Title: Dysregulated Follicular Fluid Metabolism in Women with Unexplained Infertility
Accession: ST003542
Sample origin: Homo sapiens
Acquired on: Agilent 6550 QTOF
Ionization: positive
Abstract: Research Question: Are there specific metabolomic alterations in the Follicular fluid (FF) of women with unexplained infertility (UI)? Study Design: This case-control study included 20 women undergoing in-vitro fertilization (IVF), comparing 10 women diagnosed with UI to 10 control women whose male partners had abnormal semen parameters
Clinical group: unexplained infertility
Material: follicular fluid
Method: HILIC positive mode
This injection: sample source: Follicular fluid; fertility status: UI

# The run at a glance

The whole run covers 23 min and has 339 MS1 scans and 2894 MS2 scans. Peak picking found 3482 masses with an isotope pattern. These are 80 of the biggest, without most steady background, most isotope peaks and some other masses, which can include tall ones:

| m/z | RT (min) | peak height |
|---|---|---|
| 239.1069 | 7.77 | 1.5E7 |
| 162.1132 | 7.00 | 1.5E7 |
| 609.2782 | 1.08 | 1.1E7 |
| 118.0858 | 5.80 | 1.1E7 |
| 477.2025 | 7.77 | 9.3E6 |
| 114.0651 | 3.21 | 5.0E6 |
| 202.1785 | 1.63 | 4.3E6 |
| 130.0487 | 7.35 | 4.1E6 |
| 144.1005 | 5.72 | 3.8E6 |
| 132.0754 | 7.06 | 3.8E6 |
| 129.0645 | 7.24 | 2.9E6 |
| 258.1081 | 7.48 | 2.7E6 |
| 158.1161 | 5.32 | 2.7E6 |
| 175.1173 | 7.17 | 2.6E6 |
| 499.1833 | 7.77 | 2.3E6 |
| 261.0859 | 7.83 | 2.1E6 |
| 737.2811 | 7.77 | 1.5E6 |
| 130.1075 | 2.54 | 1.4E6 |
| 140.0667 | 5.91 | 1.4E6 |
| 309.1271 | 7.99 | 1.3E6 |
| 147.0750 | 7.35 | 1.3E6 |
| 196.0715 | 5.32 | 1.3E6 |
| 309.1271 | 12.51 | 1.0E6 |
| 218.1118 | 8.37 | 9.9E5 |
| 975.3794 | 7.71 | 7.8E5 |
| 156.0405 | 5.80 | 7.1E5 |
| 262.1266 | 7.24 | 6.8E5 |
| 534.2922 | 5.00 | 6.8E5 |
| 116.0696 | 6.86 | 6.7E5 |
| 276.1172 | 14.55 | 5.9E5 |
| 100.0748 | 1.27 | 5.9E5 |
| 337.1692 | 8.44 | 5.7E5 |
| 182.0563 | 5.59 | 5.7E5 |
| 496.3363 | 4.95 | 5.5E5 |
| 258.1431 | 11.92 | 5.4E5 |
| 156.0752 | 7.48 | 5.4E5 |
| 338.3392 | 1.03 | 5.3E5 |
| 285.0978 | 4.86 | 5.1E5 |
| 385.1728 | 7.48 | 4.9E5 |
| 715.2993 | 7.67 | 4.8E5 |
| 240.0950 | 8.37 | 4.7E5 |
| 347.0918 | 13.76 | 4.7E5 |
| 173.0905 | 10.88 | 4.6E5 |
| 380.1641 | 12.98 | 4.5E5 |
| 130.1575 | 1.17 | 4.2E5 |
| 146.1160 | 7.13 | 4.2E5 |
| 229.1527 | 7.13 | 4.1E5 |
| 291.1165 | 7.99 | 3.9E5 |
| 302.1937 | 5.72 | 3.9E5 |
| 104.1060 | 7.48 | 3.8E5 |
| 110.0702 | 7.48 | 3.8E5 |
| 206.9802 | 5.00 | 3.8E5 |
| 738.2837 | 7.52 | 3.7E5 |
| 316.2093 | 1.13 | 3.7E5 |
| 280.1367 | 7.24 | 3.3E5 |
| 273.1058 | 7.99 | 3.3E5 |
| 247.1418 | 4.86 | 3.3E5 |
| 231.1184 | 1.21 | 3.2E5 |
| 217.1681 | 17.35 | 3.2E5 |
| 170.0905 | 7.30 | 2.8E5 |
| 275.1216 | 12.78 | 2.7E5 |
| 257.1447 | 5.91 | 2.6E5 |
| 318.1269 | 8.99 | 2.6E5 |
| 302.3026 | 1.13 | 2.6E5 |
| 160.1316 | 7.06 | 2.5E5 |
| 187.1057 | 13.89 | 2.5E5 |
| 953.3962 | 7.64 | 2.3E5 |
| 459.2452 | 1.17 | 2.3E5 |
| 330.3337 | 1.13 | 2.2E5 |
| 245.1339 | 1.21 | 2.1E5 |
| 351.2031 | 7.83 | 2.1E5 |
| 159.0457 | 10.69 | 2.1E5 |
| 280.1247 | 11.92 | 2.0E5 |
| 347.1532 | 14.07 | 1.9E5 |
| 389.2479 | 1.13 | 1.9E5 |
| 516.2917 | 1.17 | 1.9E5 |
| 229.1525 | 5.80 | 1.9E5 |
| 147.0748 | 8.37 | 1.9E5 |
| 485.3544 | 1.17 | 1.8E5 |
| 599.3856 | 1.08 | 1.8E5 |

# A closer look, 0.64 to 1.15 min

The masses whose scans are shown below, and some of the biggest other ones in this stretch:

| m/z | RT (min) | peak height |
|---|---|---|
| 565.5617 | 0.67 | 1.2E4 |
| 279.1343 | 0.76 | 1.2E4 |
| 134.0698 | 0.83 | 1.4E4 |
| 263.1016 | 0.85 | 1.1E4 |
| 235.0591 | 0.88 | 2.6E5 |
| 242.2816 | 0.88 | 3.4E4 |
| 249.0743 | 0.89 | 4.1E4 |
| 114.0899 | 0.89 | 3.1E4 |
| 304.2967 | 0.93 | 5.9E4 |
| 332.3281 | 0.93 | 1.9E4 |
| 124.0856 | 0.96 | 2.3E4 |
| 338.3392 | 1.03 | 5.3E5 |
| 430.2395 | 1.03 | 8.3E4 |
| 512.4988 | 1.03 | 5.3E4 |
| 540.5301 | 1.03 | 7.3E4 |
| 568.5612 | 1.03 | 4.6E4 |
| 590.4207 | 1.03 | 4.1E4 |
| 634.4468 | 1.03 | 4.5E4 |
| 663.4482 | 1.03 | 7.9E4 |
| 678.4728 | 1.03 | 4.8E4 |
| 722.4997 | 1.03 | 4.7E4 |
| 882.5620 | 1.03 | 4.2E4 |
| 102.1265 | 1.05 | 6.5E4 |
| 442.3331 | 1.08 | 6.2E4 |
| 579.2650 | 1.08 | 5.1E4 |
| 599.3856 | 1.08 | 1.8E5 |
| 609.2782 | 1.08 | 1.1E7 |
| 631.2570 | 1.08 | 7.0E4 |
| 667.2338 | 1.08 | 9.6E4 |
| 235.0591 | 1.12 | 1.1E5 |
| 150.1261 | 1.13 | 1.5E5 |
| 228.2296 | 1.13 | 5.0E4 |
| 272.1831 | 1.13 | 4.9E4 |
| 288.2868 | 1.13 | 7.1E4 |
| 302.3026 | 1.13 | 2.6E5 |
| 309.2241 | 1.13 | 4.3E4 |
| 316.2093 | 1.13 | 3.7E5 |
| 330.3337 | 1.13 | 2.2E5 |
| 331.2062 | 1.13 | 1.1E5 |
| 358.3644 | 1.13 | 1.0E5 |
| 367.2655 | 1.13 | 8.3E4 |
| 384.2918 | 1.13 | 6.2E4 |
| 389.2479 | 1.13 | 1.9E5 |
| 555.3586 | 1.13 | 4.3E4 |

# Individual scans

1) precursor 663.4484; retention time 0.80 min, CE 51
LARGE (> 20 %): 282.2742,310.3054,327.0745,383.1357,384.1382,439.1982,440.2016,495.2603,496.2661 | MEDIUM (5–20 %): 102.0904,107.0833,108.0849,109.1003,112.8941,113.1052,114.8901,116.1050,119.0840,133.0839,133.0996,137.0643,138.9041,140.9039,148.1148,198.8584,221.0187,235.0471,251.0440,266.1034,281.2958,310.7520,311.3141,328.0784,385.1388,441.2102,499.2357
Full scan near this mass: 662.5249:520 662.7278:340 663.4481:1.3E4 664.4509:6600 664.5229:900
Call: Tentatively Tris(2,4-di-tert-butylphenyl)phosphate, CC(C)(C)c1ccc(OP(=O)(Oc2ccc(C(C)(C)C)cc2C(C)(C)C)Oc2ccc(C(C)(C)C)cc2C(C)(C)C)c(C(C)(C)C)c1 or a related isomer (C42H63O4P, [M+H]+). (p = 0.69).
Peak assignments:
- 495.2603 = C30H40O4P+
- 439.1982 = C26H32O4P+
- 383.1357 = C22H24O4P+
- 327.0745 = C18H16O4P+
- 251.0440 = C12H12O4P+
- 133.0996 = C10H13+
- 119.0840 = C9H11+
- 109.1003 = C8H13+
Structure candidates for C42H63O4P [M+H]+, most likely first:
- Tris(2,4-di-tert-butylphenyl)phosphate, CC(C)(C)c1ccc(OP(=O)(Oc2ccc(C(C)(C)C)cc2C(C)(C)C)Oc2ccc(C(C)(C)C)cc2C(C)(C)C)c(C(C)(C)C)c1: 0.39
- other: 0.61

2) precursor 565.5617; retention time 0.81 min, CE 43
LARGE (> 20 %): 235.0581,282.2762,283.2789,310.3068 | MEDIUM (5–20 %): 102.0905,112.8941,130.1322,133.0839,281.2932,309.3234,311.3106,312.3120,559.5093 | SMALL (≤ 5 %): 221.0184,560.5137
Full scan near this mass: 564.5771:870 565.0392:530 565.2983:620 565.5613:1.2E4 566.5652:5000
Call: Tentatively N-[2-(hexadecanoylamino)ethyl]octadecanamide, CCCCCCCCCCCCCCCCCC(=O)NCCNC(=O)CCCCCCCCCCCCCCC or a related isomer (C36H72N2O2, [M+H]+). (p = 0.65). Likely class: Fatty Acyls.
Peak assignments:
- 310.3068 = C20H40NO+
- 309.3234 = C20H41N2+
- 282.2762 = C18H36NO+
- 281.2932 = C18H37N2+
- 102.0905 = C5H12NO+

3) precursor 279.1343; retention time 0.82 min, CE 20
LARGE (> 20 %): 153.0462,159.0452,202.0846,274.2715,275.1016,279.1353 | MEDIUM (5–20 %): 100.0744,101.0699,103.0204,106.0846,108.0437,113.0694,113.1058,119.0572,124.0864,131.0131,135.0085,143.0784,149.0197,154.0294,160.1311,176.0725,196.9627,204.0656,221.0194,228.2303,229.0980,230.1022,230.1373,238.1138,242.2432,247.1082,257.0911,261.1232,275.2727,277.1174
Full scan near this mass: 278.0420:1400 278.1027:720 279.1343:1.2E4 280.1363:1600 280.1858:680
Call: Losses from the precursor: H2O to 261.1232, CH4O to 247.1082. Small ions: 113.1058 C6H13N2+, 113.0694 C5H9N2O+, 108.0437 C6H6NO+, 106.0846 C4H12NO2+, 101.0699 C4H9N2O+.

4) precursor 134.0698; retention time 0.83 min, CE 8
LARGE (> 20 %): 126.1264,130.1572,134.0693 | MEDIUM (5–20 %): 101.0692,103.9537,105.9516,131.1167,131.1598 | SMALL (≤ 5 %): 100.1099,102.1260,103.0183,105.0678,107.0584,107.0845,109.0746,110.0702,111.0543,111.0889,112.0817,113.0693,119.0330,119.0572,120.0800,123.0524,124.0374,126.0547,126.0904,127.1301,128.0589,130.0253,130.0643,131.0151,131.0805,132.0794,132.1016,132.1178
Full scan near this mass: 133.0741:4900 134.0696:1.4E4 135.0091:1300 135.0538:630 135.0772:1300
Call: Losses from the precursor: HCN to 107.0584.

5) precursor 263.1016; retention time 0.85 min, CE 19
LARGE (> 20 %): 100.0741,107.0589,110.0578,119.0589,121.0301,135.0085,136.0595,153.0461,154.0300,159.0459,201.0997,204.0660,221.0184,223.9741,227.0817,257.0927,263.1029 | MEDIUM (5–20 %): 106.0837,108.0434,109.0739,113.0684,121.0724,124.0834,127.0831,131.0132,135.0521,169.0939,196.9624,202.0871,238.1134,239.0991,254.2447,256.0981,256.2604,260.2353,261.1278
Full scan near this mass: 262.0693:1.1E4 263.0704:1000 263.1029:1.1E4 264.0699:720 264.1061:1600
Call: Losses from the precursor: 2 H2O to 227.0817. Small ions: 119.0589 C7H7N2+, 107.0589 C6H7N2+.

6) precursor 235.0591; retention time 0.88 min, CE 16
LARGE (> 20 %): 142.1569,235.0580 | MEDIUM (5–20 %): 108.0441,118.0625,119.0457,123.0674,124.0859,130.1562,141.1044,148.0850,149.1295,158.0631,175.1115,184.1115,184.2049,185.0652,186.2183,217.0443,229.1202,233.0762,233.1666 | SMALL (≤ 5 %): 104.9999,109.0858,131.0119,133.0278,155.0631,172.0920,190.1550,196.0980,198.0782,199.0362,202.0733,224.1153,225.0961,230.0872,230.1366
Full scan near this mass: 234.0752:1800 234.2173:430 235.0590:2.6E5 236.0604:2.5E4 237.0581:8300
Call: Unknown.

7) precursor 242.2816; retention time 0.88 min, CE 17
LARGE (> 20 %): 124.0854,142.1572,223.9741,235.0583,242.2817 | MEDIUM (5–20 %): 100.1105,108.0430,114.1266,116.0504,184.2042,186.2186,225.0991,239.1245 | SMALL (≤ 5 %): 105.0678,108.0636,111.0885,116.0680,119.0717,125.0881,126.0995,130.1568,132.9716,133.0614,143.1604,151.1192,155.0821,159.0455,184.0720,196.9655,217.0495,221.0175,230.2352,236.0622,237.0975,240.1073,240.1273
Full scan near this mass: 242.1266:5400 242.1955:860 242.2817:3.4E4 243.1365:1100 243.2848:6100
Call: Ion formula probably C16H36N+.

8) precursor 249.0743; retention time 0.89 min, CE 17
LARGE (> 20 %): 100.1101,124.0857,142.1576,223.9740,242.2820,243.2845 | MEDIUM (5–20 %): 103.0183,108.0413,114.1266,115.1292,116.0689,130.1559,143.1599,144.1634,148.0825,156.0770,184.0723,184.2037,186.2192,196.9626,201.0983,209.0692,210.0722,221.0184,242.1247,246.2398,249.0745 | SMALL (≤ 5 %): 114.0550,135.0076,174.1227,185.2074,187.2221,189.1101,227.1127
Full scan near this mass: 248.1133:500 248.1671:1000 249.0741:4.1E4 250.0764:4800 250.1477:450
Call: Small ions: 124.0857 C6H10N3+, 116.0689 C5H10NO2+.

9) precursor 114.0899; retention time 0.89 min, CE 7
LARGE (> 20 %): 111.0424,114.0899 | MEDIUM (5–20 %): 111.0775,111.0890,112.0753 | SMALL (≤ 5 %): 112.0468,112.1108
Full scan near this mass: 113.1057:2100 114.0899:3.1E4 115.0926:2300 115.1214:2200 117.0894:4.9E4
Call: Ion formula probably C6H12NO+. May be an in-source fragment.

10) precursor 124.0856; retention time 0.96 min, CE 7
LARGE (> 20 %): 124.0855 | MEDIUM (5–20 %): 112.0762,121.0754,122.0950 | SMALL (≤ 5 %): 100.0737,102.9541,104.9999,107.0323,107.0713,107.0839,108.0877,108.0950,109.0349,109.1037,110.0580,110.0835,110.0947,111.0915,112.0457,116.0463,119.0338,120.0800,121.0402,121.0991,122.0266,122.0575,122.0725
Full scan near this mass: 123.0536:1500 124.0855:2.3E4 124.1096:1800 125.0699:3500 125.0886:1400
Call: Small ions: 107.0839 C8H11+.

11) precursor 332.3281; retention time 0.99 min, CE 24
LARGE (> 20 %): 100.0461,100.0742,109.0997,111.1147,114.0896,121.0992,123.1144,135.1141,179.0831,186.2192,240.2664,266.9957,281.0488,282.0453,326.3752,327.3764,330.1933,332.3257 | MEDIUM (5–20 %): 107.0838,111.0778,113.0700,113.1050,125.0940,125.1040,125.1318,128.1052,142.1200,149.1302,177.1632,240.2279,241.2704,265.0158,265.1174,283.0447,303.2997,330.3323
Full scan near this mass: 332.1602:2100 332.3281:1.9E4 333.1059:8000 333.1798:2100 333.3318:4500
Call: Small ions: 125.1318 C9H17+, 113.0700 C5H9N2O+, 109.0997 C8H13+, 107.0838 C8H11+.

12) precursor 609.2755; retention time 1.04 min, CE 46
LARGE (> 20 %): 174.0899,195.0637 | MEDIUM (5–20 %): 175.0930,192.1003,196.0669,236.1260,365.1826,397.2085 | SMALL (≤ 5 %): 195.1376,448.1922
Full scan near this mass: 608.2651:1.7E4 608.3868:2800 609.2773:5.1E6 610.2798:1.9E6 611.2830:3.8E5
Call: Putatively Reserpine (C33H40N2O9, [M+H]+): COC(=O)C1C2CC3c4[nH]c5cc(OC)ccc5c4CCN3CC2CC(OC(=O)c2cc(OC)c(OC)c(OC)c2)C1OC. Belongs to Alkaloids and derivatives > Yohimbine alkaloids.
Peak assignments:
- 448.1922 = C23H30NO8+
- 397.2085 = C23H29N2O4+
- 365.1826 = C22H25N2O3+
- 236.1260 = C13H18NO3+
- 195.0637 = C10H11O4+
- 192.1003 = C11H14NO2+
- 174.0899 = C11H12NO+

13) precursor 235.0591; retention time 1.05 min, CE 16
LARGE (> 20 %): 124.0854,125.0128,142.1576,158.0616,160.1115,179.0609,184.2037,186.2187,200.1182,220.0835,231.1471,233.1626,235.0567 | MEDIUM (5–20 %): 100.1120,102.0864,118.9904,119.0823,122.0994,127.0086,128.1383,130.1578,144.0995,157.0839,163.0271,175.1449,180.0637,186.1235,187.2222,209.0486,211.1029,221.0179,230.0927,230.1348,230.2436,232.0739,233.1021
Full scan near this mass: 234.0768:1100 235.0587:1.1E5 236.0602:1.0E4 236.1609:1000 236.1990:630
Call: Small ions: 124.0854 C6H10N3+.

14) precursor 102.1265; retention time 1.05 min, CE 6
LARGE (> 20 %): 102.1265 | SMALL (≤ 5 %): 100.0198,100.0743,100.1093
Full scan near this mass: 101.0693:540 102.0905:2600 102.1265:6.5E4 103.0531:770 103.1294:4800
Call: Ion formula probably C6H16N+. May be an in-source fragment.

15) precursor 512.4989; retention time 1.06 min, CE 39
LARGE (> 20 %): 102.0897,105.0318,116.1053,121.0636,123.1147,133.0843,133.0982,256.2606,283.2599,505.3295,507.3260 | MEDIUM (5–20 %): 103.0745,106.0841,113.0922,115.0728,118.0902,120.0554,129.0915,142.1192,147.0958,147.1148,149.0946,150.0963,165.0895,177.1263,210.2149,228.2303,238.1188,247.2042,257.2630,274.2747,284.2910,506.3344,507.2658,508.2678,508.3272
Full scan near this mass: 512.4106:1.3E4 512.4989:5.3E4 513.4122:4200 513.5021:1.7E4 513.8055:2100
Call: Ion formula probably C32H66NO3+. This scan alone may not settle the call. (p = 0.90).
Peak assignments:
- 284.2910 = C18H38NO+
- 283.2599 = C18H35O2+
- 256.2606 = C16H34NO+
- 247.2042 = C17H27O+
- 228.2303 = C14H30NO+
- 177.1263 = C12H17O+
- 149.0946 = C10H13O+
- 147.1148 = C11H15+
- 121.0636 = C8H9O+
- 116.1053 = C6H14NO+
- 103.0745 = C5H11O2+
- 102.0897 = C5H12NO+

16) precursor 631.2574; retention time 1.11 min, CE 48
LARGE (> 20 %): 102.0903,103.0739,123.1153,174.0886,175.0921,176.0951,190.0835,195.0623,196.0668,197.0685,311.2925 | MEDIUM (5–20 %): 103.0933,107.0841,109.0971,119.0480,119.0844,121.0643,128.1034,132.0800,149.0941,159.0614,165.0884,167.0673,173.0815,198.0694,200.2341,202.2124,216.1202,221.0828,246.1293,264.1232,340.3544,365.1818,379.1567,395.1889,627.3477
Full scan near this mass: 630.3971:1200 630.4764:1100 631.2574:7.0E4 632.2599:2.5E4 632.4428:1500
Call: Elutes with scan 12, and together they fit one molecule, C33H40N2O9, as [M+H]+ there and [M+Na]+ here. Likely Reserpine, COC(=O)C1C2CC3c4[nH]c5cc(OC)ccc5c4CCN3CC2CC(OC(=O)c2cc(OC)c(OC)c(OC)c2)C1OC (C33H40N2O9, [M+Na]+). (p = 0.76). Likely class: Corynanthean-type alkaloids. Another ion of the same compound would help confirm this.
Peak assignments:
- 264.1232 = C17H16N2O+•
- 246.1293 = C9H21NNaO5+
- 221.0828 = C15H11NO+•
- 216.1202 = C10H18NO4+
- 195.0623 = C8H12NaO4+
- 173.0815 = C11H11NO+•
- 167.0673 = C7H12NaO3+
- 159.0614 = C5H12NaO4+
- 149.0941 = C10H13O+
- 132.0800 = C9H10N+
- 123.1153 = C9H15+
- 121.0643 = C8H9O+
- 119.0844 = C9H11+
- 119.0480 = C8H7O+
- 107.0841 = C8H11+
- 103.0739 = C5H11O2+
- 102.0903 = C5H12NO+

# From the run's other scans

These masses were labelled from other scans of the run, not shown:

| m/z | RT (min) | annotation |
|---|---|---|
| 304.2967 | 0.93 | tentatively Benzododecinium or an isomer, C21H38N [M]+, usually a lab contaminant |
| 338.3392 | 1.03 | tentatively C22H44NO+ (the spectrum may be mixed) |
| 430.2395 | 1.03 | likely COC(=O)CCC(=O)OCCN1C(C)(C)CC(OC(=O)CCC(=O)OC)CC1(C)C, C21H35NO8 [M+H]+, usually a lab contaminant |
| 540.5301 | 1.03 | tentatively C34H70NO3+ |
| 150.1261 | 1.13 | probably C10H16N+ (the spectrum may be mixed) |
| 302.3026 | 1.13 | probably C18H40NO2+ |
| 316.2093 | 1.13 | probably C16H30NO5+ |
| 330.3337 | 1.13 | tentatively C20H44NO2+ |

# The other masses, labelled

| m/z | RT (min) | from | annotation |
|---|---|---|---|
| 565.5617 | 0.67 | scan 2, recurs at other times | tentatively N-[2-(hexadecanoylamino)ethyl]octadecanamide or an isomer, C36H72N2O2 [M+H]+, usually a lab contaminant (perhaps background, or a peak's tail) |
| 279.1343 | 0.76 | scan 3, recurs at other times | unknown (perhaps background, or a peak's tail) |
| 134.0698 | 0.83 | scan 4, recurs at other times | unknown (perhaps background, or a peak's tail) |
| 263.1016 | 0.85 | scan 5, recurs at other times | unknown (perhaps background, or a peak's tail) |
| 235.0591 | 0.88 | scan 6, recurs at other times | unknown (perhaps background, or a peak's tail) |
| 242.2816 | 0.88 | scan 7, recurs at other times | tentatively C16H36N+ (perhaps background, or a peak's tail) |
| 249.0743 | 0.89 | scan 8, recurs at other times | unknown (perhaps background, or a peak's tail) |
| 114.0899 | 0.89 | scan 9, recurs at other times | tentatively C6H12NO+ (perhaps background, or a peak's tail) |
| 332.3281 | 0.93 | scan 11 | unknown |
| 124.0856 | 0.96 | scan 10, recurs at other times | unknown (perhaps background, or a peak's tail) |
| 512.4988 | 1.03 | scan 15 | tentatively C32H66NO3+ |
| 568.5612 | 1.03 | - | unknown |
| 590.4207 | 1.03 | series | likely a PEG-type polymer or detergent, one of a series with steps of C2H4O |
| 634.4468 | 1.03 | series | likely a PEG-type polymer or detergent, one of a series with steps of C2H4O |
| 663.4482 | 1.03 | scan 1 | tentatively Tris(2,4-di-tert-butylphenyl)phosphate or an isomer, C42H63O4P [M+H]+, usually a lab contaminant |
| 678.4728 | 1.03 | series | likely a PEG-type polymer or detergent, one of a series with steps of C2H4O |
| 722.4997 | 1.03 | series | likely a PEG-type polymer or detergent, one of a series with steps of C2H4O |
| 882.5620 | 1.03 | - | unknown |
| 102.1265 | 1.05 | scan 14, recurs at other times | tentatively C6H16N+ (perhaps background, or a peak's tail) |
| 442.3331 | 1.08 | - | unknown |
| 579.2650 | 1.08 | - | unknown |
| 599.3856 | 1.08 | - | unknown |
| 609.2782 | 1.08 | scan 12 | putatively Reserpine, C33H40N2O9 [M+H]+, often an added standard |
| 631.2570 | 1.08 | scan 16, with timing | probably [M+Na]+ of the molecule that gives 609.2782 (putatively Reserpine), often an added standard |
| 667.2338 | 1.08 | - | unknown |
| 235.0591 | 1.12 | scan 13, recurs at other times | unknown (perhaps background, or a peak's tail) |
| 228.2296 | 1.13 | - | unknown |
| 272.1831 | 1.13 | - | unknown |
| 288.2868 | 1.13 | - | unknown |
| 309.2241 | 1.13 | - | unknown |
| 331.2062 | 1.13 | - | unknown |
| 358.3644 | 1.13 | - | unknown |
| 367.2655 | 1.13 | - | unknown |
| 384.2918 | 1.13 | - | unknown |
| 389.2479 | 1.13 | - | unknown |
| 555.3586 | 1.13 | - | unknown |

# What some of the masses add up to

- At 1.08 min, 2 masses probably come from one molecule, putatively Reserpine (C33H40N2O9), often an added standard: 609.2782 [M+H]+ and 631.2570 [M+Na]+.